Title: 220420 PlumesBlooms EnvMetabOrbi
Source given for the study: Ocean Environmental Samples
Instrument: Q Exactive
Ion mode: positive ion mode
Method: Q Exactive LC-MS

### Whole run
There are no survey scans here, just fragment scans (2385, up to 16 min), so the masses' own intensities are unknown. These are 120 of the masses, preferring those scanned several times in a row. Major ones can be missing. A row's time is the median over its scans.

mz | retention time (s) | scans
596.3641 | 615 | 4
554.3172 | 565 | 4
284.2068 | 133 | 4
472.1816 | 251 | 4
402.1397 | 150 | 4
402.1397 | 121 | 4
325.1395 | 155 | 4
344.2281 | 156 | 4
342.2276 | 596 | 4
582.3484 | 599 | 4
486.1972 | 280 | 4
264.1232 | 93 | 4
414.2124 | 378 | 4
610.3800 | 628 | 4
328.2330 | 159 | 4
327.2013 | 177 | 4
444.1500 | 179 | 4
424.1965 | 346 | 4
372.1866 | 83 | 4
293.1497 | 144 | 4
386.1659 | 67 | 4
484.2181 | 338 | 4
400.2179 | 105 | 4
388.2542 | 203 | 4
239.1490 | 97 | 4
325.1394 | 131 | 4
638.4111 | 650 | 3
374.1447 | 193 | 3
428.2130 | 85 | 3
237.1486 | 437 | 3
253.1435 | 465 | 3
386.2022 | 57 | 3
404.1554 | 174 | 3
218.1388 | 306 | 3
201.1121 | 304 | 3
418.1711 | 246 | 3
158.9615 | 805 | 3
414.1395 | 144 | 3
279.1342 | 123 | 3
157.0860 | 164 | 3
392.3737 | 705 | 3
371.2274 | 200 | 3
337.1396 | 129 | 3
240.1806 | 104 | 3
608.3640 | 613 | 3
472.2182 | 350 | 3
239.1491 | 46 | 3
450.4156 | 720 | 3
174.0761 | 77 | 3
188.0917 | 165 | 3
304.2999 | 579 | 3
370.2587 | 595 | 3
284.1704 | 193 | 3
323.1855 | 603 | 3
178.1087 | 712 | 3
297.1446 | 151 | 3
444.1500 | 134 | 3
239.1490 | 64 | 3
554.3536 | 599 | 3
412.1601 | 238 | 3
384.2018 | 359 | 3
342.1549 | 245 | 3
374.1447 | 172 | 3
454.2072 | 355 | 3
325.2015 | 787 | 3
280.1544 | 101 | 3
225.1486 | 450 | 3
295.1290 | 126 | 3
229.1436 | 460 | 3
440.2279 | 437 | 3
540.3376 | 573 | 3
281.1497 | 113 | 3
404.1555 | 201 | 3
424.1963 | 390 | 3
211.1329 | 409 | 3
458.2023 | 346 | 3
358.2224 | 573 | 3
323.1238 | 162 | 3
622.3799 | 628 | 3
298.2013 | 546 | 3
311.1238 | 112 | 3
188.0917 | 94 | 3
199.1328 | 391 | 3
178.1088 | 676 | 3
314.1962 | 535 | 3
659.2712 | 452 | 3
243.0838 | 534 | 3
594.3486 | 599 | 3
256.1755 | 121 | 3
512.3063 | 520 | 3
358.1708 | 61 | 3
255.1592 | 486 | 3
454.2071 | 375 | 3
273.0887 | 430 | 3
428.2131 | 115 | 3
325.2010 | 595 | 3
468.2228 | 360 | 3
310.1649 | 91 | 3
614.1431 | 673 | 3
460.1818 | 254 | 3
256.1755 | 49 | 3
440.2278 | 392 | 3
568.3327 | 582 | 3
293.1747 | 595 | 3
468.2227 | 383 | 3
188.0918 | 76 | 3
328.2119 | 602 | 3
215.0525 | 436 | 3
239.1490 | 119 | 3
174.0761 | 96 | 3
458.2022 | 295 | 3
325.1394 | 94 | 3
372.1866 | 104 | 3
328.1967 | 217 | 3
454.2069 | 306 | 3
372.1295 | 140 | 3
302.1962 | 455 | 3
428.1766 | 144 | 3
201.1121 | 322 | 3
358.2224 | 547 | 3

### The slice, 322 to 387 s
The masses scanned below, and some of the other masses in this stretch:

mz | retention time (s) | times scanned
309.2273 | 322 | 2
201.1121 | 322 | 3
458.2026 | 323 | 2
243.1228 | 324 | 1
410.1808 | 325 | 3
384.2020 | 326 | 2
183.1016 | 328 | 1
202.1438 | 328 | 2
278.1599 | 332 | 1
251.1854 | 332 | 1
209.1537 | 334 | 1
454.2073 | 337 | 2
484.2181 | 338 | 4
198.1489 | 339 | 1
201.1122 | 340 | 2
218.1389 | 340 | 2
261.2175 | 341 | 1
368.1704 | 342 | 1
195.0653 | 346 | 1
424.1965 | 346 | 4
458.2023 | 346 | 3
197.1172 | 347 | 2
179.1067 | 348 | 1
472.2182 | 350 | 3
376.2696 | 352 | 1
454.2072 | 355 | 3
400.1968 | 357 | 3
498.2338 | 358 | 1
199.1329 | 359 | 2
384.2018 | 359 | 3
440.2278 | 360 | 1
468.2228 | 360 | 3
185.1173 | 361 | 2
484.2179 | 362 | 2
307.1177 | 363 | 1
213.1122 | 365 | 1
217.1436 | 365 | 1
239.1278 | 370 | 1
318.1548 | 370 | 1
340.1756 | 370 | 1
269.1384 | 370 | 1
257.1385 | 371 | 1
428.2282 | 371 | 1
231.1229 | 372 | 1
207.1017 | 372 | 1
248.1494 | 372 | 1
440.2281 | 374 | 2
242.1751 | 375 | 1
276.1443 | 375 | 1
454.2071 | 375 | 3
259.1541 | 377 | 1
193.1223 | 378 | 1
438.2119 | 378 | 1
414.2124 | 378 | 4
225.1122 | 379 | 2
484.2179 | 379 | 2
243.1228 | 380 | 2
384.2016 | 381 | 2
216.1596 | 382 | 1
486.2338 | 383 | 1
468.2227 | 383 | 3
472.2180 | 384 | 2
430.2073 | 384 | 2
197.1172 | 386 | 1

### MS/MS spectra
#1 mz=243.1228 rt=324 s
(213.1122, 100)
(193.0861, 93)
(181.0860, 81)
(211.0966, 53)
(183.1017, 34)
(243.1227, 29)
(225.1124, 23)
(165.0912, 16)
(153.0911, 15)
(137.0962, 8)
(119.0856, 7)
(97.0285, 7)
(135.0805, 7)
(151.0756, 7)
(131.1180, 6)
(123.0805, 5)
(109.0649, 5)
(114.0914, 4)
Ion C12H19O5+, likely [M+H]+ of C12H18O5; structure open. Confidence 0.93.
Peak assignments:
  m/z 97.0285 C5H5O2+
  m/z 109.0649 C7H9O+
  m/z 119.0856 C9H11+
  m/z 123.0805 C8H11O+
  m/z 135.0805 C9H11O+
  m/z 137.0962 C9H13O+
  m/z 151.0756 C9H11O2+ (loss of C3H8O3)
  m/z 153.0911 C9H13O2+ (loss of C3H6O3)
  m/z 165.0912 C10H13O2+ (loss of C2H6O3)
  m/z 181.0860 C10H13O3+ (loss of C2H6O2)
  m/z 183.1017 C10H15O3+ (loss of C2H4O2)
  m/z 193.0861 C11H13O3+
  m/z 211.0966 C11H15O4+ (loss of CH4O)
  m/z 213.1122 C11H17O4+ (loss of CH2O)
  m/z 225.1124 C12H17O4+ (loss of H2O)
  m/z 243.1227 precursor

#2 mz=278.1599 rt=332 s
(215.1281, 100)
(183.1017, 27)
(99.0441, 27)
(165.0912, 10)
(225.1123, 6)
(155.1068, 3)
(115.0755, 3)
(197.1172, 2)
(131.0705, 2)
Ion formula probably C12H24NO6+. Confidence 0.74.
Peak assignments:
  m/z 99.0441 C5H7O2+
  m/z 165.0912 C10H13O2+
  m/z 183.1017 C10H15O3+
  m/z 215.1281 C11H19O4+ (loss of CH5NO2)
  m/z 225.1123 C12H17O4+ (loss of 2 H2O + NH3)

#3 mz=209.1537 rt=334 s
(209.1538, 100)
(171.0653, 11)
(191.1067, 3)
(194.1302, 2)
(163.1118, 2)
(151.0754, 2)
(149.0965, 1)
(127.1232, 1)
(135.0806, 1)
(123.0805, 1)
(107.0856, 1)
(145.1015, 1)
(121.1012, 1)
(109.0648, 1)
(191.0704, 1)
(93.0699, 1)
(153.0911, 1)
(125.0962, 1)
Ion formula probably C13H21O2+.

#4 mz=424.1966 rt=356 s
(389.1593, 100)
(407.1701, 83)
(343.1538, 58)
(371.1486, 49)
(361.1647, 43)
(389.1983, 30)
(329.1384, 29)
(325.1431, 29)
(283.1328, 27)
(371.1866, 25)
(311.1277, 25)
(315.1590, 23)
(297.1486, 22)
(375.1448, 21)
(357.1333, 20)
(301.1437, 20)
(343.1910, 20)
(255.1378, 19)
Ion C21H30NO8+, likely [M+NH4]+ of C21H26O8; structure open. Confidence 0.97.
Peak assignments:
  m/z 255.1378 C17H19O2+
  m/z 283.1328 C18H19O3+
  m/z 297.1486 C19H21O3+
  m/z 301.1437 C18H21O4+
  m/z 311.1277 C19H19O4+
  m/z 315.1590 C19H23O4+
  m/z 325.1431 C20H21O4+
  m/z 329.1384 C19H21O5+
  m/z 343.1538 C20H23O5+
  m/z 357.1333 C20H21O6+
  m/z 361.1647 C20H25O6+ (loss of CH5NO2)
  m/z 371.1486 C21H23O6+ (loss of 2 H2O + NH3)
  m/z 375.1448 C20H23O7+
  m/z 389.1593 C21H25O7+ (loss of H2O + NH3)
  m/z 407.1701 C21H27O8+ (loss of NH3)

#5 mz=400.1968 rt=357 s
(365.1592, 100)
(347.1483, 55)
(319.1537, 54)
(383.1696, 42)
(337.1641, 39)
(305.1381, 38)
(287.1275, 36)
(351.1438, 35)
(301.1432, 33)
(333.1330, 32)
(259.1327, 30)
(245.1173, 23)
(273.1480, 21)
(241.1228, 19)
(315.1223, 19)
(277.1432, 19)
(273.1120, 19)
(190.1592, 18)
Ion C19H30NO8+, likely [M+NH4]+ of C19H26O8; structure open. Confidence 0.97.
Peak assignments:
  m/z 190.1592 C13H20N+
  m/z 241.1228 C16H17O2+
  m/z 259.1327 C16H19O3+
  m/z 273.1120 C16H17O4+
  m/z 273.1480 C17H21O3+
  m/z 277.1432 C16H21O4+
  m/z 287.1275 C17H19O4+
  m/z 301.1432 C18H21O4+
  m/z 305.1381 C17H21O5+
  m/z 315.1223 C18H19O5+
  m/z 319.1537 C18H23O5+
  m/z 333.1330 C18H21O6+
  m/z 337.1641 C18H25O6+ (loss of CH5NO2)
  m/z 347.1483 C19H23O6+ (loss of 2 H2O + NH3)
  m/z 351.1438 C18H23O7+
  m/z 365.1592 C19H25O7+ (loss of H2O + NH3)
  m/z 383.1696 C19H27O8+ (loss of NH3)

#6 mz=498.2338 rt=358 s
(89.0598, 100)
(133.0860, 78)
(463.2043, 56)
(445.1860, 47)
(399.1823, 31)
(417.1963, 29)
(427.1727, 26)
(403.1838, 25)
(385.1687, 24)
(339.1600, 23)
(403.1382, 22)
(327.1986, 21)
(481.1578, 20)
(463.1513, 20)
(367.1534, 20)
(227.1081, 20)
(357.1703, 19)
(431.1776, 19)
Ion formula C24H36NO10+; adduct and structure open. Confidence 0.97.
Peak assignments:
  m/z 89.0598 C4H9O2+
  m/z 133.0860 C6H13O3+
  m/z 339.1600 C21H23O4+
  m/z 357.1703 C21H25O5+
  m/z 367.1534 C22H23O5+
  m/z 403.1382 C21H23O8+
  m/z 403.1838 C18H29NO9+•
  m/z 445.1860 C24H29O8+ (loss of 2 H2O + NH3)

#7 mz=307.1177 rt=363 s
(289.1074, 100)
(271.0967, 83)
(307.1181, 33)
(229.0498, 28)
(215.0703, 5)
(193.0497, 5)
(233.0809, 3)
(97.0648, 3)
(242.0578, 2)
Ion formula C16H19O6+; adduct and structure open. Confidence 1.00.
Peak assignments:
  m/z 193.0497 C10H9O4+
  m/z 215.0703 C13H11O3+ (loss of C3H8O3)
  m/z 229.0498 C13H9O4+
  m/z 271.0967 C16H15O4+ (loss of 2 H2O)
  m/z 289.1074 C16H17O5+ (loss of H2O)
  m/z 307.1181 precursor

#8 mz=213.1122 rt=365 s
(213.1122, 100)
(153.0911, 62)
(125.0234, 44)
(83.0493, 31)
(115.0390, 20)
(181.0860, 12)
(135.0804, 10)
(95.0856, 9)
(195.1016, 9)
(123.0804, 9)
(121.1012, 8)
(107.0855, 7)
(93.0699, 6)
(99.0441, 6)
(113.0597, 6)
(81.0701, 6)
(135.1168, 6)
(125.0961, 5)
Ion formula C11H17O4+; adduct and structure open. Confidence 1.00.
Peak assignments:
  m/z 81.0701 C6H9+
  m/z 83.0493 C5H7O+
  m/z 93.0699 C7H9+
  m/z 95.0856 C7H11+
  m/z 99.0441 C5H7O2+
  m/z 107.0855 C8H11+
  m/z 113.0597 C6H9O2+
  m/z 115.0390 C5H7O3+ (loss of C6H10O)
  m/z 121.1012 C9H13+ (loss of C2H4O4)
  m/z 123.0804 C8H11O+ (loss of C3H6O3)
  m/z 125.0234 C6H5O3+ (loss of C5H12O)
  m/z 125.0961 C8H13O+ (loss of C3H4O3)
  m/z 135.0804 C9H11O+ (loss of C2H6O3)
  m/z 135.1168 C10H15+ (loss of CH2O4)
  m/z 153.0911 C9H13O2+ (loss of C2H4O2)
  m/z 181.0860 C10H13O3+ (loss of CH4O)
  m/z 195.1016 C11H15O3+ (loss of H2O)
  m/z 213.1122 precursor

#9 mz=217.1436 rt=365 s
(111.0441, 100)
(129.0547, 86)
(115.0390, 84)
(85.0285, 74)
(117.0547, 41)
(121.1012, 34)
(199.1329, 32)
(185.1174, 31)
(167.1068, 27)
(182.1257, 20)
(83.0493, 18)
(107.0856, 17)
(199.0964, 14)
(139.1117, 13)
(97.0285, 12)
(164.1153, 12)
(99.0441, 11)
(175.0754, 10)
Ion C11H21O4+, likely [M+H]+ of C11H20O4; structure open. Confidence 0.92.
Peak assignments:
  m/z 83.0493 C5H7O+
  m/z 85.0285 C4H5O2+
  m/z 97.0285 C5H5O2+
  m/z 99.0441 C5H7O2+
  m/z 107.0856 C8H11+
  m/z 111.0441 C6H7O2+
  m/z 115.0390 C5H7O3+
  m/z 117.0547 C5H9O3+
  m/z 121.1012 C9H13+
  m/z 129.0547 C6H9O3+ (loss of C5H12O)
  m/z 139.1117 C9H15O+ (loss of C2H6O3)
  m/z 167.1068 C10H15O2+
  m/z 185.1174 C10H17O3+ (loss of CH4O)
  m/z 199.1329 C11H19O3+ (loss of H2O)

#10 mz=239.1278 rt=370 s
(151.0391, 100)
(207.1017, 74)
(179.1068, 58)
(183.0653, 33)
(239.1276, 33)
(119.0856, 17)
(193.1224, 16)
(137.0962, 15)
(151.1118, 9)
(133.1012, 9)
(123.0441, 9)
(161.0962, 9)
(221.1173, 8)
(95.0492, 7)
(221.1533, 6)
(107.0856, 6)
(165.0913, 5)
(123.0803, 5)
Ion C13H19O4+, likely [M+H]+ of C13H18O4; structure open. Confidence 0.88.
Peak assignments:
  m/z 95.0492 C6H7O+
  m/z 107.0856 C8H11+
  m/z 119.0856 C9H11+
  m/z 123.0441 C7H7O2+
  m/z 123.0803 C8H11O+
  m/z 133.1012 C10H13+
  m/z 137.0962 C9H13O+
  m/z 151.0391 C8H7O3+ (loss of C5H12O)
  m/z 151.1118 C10H15O+ (loss of C3H4O3)
  m/z 161.0962 C11H13O+ (loss of C2H6O3)
  m/z 165.0913 C10H13O2+ (loss of C3H6O2)
  m/z 179.1068 C11H15O2+ (loss of C2H4O2)
  m/z 183.0653 C9H11O4+ (loss of C4H8)
  m/z 193.1224 C12H17O2+ (loss of CH2O2)
  m/z 207.1017 C12H15O3+ (loss of CH4O)
  m/z 221.1173 C13H17O3+ (loss of H2O)
  m/z 239.1276 precursor

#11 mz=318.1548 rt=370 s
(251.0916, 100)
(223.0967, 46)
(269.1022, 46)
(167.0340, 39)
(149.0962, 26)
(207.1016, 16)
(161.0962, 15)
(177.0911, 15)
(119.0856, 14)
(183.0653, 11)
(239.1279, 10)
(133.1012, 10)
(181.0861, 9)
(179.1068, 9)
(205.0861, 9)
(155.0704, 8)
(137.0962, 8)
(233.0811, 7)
Ion C14H24NO7+, likely [M+NH4]+ of C14H20O7; structure open. Confidence 0.99.
Peak assignments:
  m/z 119.0856 C9H11+
  m/z 133.1012 C10H13+
  m/z 137.0962 C9H13O+
  m/z 149.0962 C10H13O+
  m/z 155.0704 C8H11O3+
  m/z 161.0962 C11H13O+
  m/z 167.0340 C8H7O4+
  m/z 177.0911 C11H13O2+
  m/z 179.1068 C11H15O2+
  m/z 181.0861 C10H13O3+
  m/z 183.0653 C9H11O4+
  m/z 205.0861 C12H13O3+
  m/z 207.1016 C12H15O3+
  m/z 223.0967 C12H15O4+
  m/z 233.0811 C13H13O4+
  m/z 239.1279 C13H19O4+ (loss of CH5NO3)
  m/z 251.0916 C13H15O5+
  m/z 269.1022 C13H17O6+

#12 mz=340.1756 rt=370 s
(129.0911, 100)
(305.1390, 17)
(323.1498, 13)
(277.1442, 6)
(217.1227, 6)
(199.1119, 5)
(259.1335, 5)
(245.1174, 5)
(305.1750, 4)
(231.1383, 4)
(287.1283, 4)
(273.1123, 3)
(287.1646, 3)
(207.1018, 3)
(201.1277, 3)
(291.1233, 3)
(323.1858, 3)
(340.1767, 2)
Ion C17H26NO6+, likely [M+NH4]+ of C17H22O6; structure open. Confidence 0.98.
Peak assignments:
  m/z 129.0911 C7H13O2+
  m/z 199.1119 C14H15O+
  m/z 217.1227 C14H17O2+
  m/z 245.1174 C15H17O3+
  m/z 259.1335 C16H19O3+
  m/z 277.1442 C16H21O4+ (loss of CH5NO2)
  m/z 305.1390 C17H21O5+ (loss of H2O + NH3)
  m/z 323.1498 C17H23O6+ (loss of NH3)
  m/z 340.1767 precursor

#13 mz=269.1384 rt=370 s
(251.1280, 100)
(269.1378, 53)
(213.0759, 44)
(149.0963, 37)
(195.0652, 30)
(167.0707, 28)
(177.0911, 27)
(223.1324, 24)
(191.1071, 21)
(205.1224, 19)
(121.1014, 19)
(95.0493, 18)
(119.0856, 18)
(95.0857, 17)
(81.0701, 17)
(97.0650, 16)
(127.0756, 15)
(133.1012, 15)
Ion formula C14H21O5+; adduct and structure open. Confidence 1.00.
Peak assignments:
  m/z 81.0701 C6H9+
  m/z 95.0493 C6H7O+
  m/z 95.0857 C7H11+
  m/z 97.0650 C6H9O+
  m/z 119.0856 C9H11+
  m/z 121.1014 C9H13+
  m/z 127.0756 C7H11O2+
  m/z 133.1012 C10H13+
  m/z 149.0963 C10H13O+
  m/z 167.0707 C9H11O3+
  m/z 177.0911 C11H13O2+ (loss of C3H8O3)
  m/z 191.1071 C12H15O2+ (loss of C2H6O3)
  m/z 195.0652 C10H11O4+ (loss of C4H10O)
  m/z 205.1224 C13H17O2+ (loss of CH2O2 + H2O)
  m/z 213.0759 C10H13O5+ (loss of C4H8)
  m/z 223.1324 C13H19O3+ (loss of CH2O2)
  m/z 251.1280 C14H19O4+ (loss of H2O)
  m/z 269.1378 precursor

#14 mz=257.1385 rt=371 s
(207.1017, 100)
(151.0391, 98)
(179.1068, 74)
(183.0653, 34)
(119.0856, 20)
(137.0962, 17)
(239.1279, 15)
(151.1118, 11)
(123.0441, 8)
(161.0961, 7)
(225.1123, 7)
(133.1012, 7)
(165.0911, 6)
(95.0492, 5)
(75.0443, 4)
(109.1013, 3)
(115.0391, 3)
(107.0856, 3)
Ion C13H21O5+, likely [M+H]+ of C13H20O5; structure open. Confidence 0.83.
Peak assignments:
  m/z 95.0492 C6H7O+
  m/z 119.0856 C9H11+
  m/z 123.0441 C7H7O2+
  m/z 133.1012 C10H13+
  m/z 137.0962 C9H13O+
  m/z 151.1118 C10H15O+
  m/z 161.0961 C11H13O+
  m/z 165.0911 C10H13O2+ (loss of C3H8O3)
  m/z 179.1068 C11H15O2+ (loss of C2H6O3)
  m/z 183.0653 C9H11O4+ (loss of C4H10O)
  m/z 207.1017 C12H15O3+
  m/z 225.1123 C12H17O4+ (loss of CH4O)
  m/z 239.1279 C13H19O4+ (loss of H2O)

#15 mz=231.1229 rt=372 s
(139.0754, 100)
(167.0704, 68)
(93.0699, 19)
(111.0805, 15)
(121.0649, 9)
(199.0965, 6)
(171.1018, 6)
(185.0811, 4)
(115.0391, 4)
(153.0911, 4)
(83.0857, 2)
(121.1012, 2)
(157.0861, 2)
Ion C11H19O5+, likely [M+H]+ of C11H18O5; structure open. Confidence 0.99.
Candidates for C11H18O5 [M+H]+, with the chance of each:
  dimethyl 4-oxononanedioate, COC(=O)CCCCC(=O)CCC(=O)OC, p=0.18
  other, p=0.82
Peak assignments:
  m/z 93.0699 C7H9+
  m/z 111.0805 C7H11O+
  m/z 121.0649 C8H9O+
  m/z 139.0754 C8H11O2+ (loss of C3H8O3)
  m/z 167.0704 C9H11O3+
  m/z 171.1018 C9H15O3+ (loss of C2H4O2)
  m/z 185.0811 C9H13O4+ (loss of C2H6O)
  m/z 199.0965 C10H15O4+ (loss of CH4O)

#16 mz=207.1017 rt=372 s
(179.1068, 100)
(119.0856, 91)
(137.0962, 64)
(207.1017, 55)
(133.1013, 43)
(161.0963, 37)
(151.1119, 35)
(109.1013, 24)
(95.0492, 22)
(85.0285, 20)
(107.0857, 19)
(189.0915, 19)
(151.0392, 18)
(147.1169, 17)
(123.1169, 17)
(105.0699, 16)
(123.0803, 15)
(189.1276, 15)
Ion formula C12H15O3+; adduct and structure open. Confidence 1.00.
Peak assignments:
  m/z 85.0285 C4H5O2+
  m/z 95.0492 C6H7O+
  m/z 105.0699 C8H9+
  m/z 107.0857 C8H11+
  m/z 109.1013 C8H13+ (loss of C4H2O3)
  m/z 119.0856 C9H11+ (loss of C3H4O3)
  m/z 123.0803 C8H11O+ (loss of C4H4O2)
  m/z 123.1169 C9H15+ (loss of C3O3)
  m/z 133.1013 C10H13+ (loss of C2H2O3)
  m/z 137.0962 C9H13O+ (loss of C3H2O2)
  m/z 151.0392 C8H7O3+ (loss of C4H8)
  m/z 151.1119 C10H15O+ (loss of C2O2)
  m/z 161.0963 C11H13O+ (loss of CH2O2)
  m/z 179.1068 C11H15O2+ (loss of CO)
  m/z 189.0915 C12H13O2+ (loss of H2O)
  m/z 207.1017 precursor

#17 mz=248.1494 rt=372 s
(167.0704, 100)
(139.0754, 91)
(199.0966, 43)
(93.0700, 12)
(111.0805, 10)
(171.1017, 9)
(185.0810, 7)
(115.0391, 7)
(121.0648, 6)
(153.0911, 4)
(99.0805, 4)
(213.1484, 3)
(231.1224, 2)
Elutes with scan 15, and the two masses fit one molecule, C11H18O5, as [M+H]+ there and [M+NH4]+ here. That would make the ion C11H22NO5+.
Peak assignments:
  m/z 93.0700 C7H9+
  m/z 99.0805 C6H11O+
  m/z 111.0805 C7H11O+
  m/z 115.0391 C5H7O3+
  m/z 121.0648 C8H9O+
  m/z 139.0754 C8H11O2+
  m/z 153.0911 C9H13O2+
  m/z 167.0704 C9H11O3+
  m/z 171.1017 C9H15O3+ (loss of C2H7NO2)
  m/z 185.0810 C9H13O4+
  m/z 199.0966 C10H15O4+

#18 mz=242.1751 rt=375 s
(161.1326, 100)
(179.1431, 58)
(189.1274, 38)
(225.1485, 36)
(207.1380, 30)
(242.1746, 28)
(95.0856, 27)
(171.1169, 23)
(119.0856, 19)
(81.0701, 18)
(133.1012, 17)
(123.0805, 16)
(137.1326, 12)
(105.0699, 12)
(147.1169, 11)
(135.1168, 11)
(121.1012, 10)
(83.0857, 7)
Ion formula C13H24NO3+; adduct and structure open. Confidence 0.99.
Peak assignments:
  m/z 81.0701 C6H9+
  m/z 83.0857 C6H11+
  m/z 95.0856 C7H11+
  m/z 105.0699 C8H9+
  m/z 119.0856 C9H11+
  m/z 121.1012 C9H13+
  m/z 123.0805 C8H11O+
  m/z 133.1012 C10H13+
  m/z 135.1168 C10H15+
  m/z 137.1326 C10H17+
  m/z 147.1169 C11H15+
  m/z 161.1326 C12H17+
  m/z 171.1169 C13H15+
  m/z 179.1431 C12H19O+ (loss of CH5NO2)
  m/z 189.1274 C13H17O+ (loss of 2 H2O + NH3)
  m/z 207.1380 C13H19O2+ (loss of H2O + NH3)
  m/z 225.1485 C13H21O3+ (loss of NH3)
  m/z 242.1746 precursor

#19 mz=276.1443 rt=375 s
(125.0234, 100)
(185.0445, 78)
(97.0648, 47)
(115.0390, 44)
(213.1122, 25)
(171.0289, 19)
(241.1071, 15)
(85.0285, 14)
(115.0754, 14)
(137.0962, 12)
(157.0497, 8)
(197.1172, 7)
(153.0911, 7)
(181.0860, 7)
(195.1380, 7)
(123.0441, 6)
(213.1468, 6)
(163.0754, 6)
Ion C12H22NO6+, likely [M+NH4]+ of C12H18O6; structure open. Confidence 0.99.
Peak assignments:
  m/z 85.0285 C4H5O2+
  m/z 97.0648 C6H9O+
  m/z 115.0390 C5H7O3+
  m/z 115.0754 C6H11O2+
  m/z 123.0441 C7H7O2+
  m/z 125.0234 C6H5O3+
  m/z 137.0962 C9H13O+
  m/z 153.0911 C9H13O2+
  m/z 157.0497 C7H9O4+
  m/z 163.0754 C10H11O2+
  m/z 181.0860 C10H13O3+
  m/z 197.1172 C11H17O3+ (loss of CH5NO3)
  m/z 213.1122 C11H17O4+ (loss of CH5NO2)
  m/z 241.1071 C12H17O5+ (loss of H2O + NH3)

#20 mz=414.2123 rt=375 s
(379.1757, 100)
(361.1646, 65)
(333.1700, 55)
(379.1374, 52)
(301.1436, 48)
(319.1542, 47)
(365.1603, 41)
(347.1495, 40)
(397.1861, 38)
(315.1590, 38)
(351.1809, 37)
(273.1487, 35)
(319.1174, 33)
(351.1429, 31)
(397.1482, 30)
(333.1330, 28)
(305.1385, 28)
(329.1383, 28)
Ion C20H32NO8+, likely [M+NH4]+ of C20H28O8; structure open. Confidence 1.00.
Peak assignments:
  m/z 273.1487 C17H21O3+
  m/z 301.1436 C18H21O4+
  m/z 305.1385 C17H21O5+
  m/z 315.1590 C19H23O4+
  m/z 319.1174 C17H19O6+
  m/z 319.1542 C18H23O5+
  m/z 329.1383 C19H21O5+
  m/z 333.1330 C18H21O6+
  m/z 333.1700 C19H25O5+
  m/z 347.1495 C19H23O6+
  m/z 351.1809 C19H27O6+ (loss of CH5NO2)
  m/z 361.1646 C20H25O6+ (loss of 2 H2O + NH3)
  m/z 365.1603 C19H25O7+
  m/z 379.1757 C20H27O7+ (loss of H2O + NH3)
  m/z 397.1861 C20H29O8+ (loss of NH3)

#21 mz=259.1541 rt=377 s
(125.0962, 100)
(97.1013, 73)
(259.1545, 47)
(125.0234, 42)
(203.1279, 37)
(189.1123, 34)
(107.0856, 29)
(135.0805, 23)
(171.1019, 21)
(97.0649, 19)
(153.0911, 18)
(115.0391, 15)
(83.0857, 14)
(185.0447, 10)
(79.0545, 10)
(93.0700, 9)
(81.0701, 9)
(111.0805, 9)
Ion formula C13H23O5+; adduct and structure open. Confidence 1.00.
Peak assignments:
  m/z 79.0545 C6H7+
  m/z 81.0701 C6H9+
  m/z 83.0857 C6H11+
  m/z 93.0700 C7H9+
  m/z 97.0649 C6H9O+
  m/z 97.1013 C7H13+
  m/z 107.0856 C8H11+
  m/z 111.0805 C7H11O+
  m/z 115.0391 C5H7O3+
  m/z 125.0234 C6H5O3+
  m/z 125.0962 C8H13O+
  m/z 135.0805 C9H11O+
  m/z 153.0911 C9H13O2+
  m/z 171.1019 C9H15O3+ (loss of C4H8O2)
  m/z 189.1123 C9H17O4+ (loss of C4H6O)
  m/z 203.1279 C10H19O4+ (loss of C3H4O)
  m/z 259.1545 precursor

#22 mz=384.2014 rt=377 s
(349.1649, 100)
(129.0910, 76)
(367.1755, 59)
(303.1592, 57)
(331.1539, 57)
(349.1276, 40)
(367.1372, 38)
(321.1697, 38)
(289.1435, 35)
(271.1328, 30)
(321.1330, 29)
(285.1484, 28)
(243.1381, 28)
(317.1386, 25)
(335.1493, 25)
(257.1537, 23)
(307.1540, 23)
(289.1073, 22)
Ion C19H30NO7+, likely [M+NH4]+ of C19H26O7; structure open. Confidence 0.98.
Peak assignments:
  m/z 129.0910 C7H13O2+
  m/z 243.1381 C16H19O2+
  m/z 257.1537 C17H21O2+
  m/z 271.1328 C17H19O3+
  m/z 285.1484 C18H21O3+
  m/z 289.1073 C16H17O5+
  m/z 289.1435 C17H21O4+
  m/z 303.1592 C18H23O4+
  m/z 307.1540 C17H23O5+ (loss of C2H7NO2)
  m/z 317.1386 C18H21O5+
  m/z 321.1330 C17H21O6+
  m/z 321.1697 C18H25O5+ (loss of CH5NO2)
  m/z 331.1539 C19H23O5+ (loss of 2 H2O + NH3)
  m/z 335.1493 C18H23O6+
  m/z 349.1649 C19H25O6+ (loss of H2O + NH3)
  m/z 367.1755 C19H27O7+ (loss of NH3)

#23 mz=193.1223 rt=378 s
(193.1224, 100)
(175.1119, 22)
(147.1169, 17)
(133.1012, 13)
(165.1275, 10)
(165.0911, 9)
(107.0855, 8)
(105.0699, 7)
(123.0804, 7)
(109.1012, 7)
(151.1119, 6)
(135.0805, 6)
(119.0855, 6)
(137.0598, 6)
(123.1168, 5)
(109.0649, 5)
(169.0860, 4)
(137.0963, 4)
Ion formula C12H17O2+; adduct and structure open. Confidence 1.00.
Peak assignments:
  m/z 105.0699 C8H9+ (loss of C4H8O2)
  m/z 107.0855 C8H11+ (loss of C4H6O2)
  m/z 109.0649 C7H9O+ (loss of C5H8O)
  m/z 109.1012 C8H13+ (loss of C4H4O2)
  m/z 119.0855 C9H11+ (loss of C3H6O2)
  m/z 123.0804 C8H11O+ (loss of C4H6O)
  m/z 123.1168 C9H15+ (loss of C3H2O2)
  m/z 133.1012 C10H13+ (loss of C2H4O2)
  m/z 135.0805 C9H11O+ (loss of C3H6O)
  m/z 137.0598 C8H9O2+ (loss of C4H8)
  m/z 137.0963 C9H13O+ (loss of C3H4O)
  m/z 147.1169 C11H15+ (loss of CH2O2)
  m/z 151.1119 C10H15O+ (loss of C2H2O)
  m/z 165.0911 C10H13O2+ (loss of C2H4)
  m/z 165.1275 C11H17O+ (loss of CO)
  m/z 175.1119 C12H15O+ (loss of H2O)
  m/z 193.1224 precursor

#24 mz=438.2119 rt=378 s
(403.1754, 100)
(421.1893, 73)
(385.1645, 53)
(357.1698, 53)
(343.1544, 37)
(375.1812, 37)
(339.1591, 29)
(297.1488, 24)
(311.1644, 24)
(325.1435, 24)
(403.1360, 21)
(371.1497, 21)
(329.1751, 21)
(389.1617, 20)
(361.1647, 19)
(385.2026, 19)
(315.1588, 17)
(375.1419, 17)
Ion C22H32NO8+, likely [M+NH4]+ of C22H28O8; structure open. Confidence 0.96.
Peak assignments:
  m/z 297.1488 C19H21O3+
  m/z 311.1644 C20H23O3+
  m/z 315.1588 C19H23O4+
  m/z 325.1435 C20H21O4+
  m/z 329.1751 C20H25O4+
  m/z 339.1591 C21H23O4+
  m/z 343.1544 C20H23O5+
  m/z 357.1698 C21H25O5+
  m/z 361.1647 C20H25O6+ (loss of C2H7NO2)
  m/z 371.1497 C21H23O6+
  m/z 375.1812 C21H27O6+ (loss of CH5NO2)
  m/z 385.1645 C22H25O6+ (loss of 2 H2O + NH3)
  m/z 403.1754 C22H27O7+ (loss of H2O + NH3)

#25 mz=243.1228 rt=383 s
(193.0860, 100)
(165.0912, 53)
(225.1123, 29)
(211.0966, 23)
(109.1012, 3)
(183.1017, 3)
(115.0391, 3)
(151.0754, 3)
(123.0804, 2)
Ion C12H19O5+, likely [M+H]+ of C12H18O5; structure open. Confidence 0.95.
Peak assignments:
  m/z 165.0912 C10H13O2+ (loss of C2H6O3)
  m/z 193.0860 C11H13O3+
  m/z 211.0966 C11H15O4+ (loss of CH4O)
  m/z 225.1123 C12H17O4+ (loss of H2O)

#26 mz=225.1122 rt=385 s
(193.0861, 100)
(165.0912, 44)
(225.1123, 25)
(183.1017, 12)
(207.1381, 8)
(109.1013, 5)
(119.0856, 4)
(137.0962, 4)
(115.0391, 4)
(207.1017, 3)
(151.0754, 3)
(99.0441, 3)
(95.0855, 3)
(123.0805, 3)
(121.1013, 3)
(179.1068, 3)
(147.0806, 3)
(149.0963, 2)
Ion formula C12H17O4+; adduct and structure open. Confidence 1.00.
Peak assignments:
  m/z 109.1013 C8H13+
  m/z 119.0856 C9H11+
  m/z 137.0962 C9H13O+ (loss of C3H4O3)
  m/z 165.0912 C10H13O2+ (loss of C2H4O2)
  m/z 183.1017 C10H15O3+ (loss of C2H2O)
  m/z 193.0861 C11H13O3+ (loss of CH4O)
  m/z 225.1123 precursor

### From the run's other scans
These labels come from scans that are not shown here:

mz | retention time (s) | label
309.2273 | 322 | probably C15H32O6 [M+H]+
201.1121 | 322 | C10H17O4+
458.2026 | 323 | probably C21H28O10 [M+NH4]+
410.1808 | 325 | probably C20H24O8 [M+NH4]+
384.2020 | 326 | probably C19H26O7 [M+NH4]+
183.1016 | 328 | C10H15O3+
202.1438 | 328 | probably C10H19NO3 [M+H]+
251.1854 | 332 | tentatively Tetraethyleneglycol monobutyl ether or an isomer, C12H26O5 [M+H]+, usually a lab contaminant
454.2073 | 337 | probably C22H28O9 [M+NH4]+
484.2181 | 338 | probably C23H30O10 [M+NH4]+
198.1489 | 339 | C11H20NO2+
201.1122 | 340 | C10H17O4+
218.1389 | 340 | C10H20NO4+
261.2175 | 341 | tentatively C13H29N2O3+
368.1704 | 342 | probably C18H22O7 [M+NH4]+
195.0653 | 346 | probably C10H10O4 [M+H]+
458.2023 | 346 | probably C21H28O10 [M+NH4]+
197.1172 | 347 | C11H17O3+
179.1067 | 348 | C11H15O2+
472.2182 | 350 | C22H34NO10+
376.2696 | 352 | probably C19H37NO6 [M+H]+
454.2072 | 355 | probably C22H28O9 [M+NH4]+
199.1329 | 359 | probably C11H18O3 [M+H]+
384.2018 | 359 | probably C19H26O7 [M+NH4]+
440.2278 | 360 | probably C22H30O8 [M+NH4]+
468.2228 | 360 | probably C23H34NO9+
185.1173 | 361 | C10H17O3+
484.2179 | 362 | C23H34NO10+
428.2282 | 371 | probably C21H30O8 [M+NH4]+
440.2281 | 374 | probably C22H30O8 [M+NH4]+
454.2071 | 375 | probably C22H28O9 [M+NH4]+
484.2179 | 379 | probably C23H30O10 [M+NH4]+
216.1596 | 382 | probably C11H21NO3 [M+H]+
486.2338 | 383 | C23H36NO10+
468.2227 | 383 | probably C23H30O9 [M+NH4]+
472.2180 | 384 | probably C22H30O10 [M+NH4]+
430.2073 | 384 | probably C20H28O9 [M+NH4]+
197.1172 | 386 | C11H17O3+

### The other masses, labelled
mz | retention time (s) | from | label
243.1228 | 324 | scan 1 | probably C12H18O5 [M+H]+
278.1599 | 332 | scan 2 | tentatively C12H24NO6+
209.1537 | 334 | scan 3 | tentatively C13H21O2+
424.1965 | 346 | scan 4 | probably C21H26O8 [M+NH4]+
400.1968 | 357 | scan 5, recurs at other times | probably C19H26O8 [M+NH4]+ (perhaps background, or a peak's tail)
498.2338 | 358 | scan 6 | C24H36NO10+
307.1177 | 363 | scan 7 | C16H19O6+
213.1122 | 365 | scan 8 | C11H17O4+
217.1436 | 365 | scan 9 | probably C11H20O4 [M+H]+
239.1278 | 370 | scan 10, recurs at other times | probably C13H18O4 [M+H]+ (perhaps background, or a peak's tail)
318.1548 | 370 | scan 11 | probably C14H20O7 [M+NH4]+
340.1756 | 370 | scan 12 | probably C17H22O6 [M+NH4]+
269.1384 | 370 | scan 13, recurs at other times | C14H21O5+ (perhaps background, or a peak's tail)
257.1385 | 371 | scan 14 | probably C13H20O5 [M+H]+
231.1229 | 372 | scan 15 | probably C11H18O5 [M+H]+
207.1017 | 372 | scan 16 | C12H15O3+
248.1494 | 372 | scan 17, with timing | probably [M+NH4]+ of the molecule that gives 231.1229 (C11H18O5)
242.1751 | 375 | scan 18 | C13H24NO3+
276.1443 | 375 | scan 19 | probably C12H18O6 [M+NH4]+
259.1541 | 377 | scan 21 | C13H23O5+
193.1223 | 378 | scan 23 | C12H17O2+
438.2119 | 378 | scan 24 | probably C22H28O8 [M+NH4]+
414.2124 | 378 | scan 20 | probably C20H28O8 [M+NH4]+
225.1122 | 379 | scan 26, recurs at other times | C12H17O4+ (perhaps background, or a peak's tail)
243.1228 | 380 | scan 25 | probably C12H18O5 [M+H]+
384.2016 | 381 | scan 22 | probably C19H26O7 [M+NH4]+

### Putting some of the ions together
- At 372 s, 2 masses probably come from one molecule, C11H18O5: 231.1229 [M+H]+ and 248.1494 [M+NH4]+.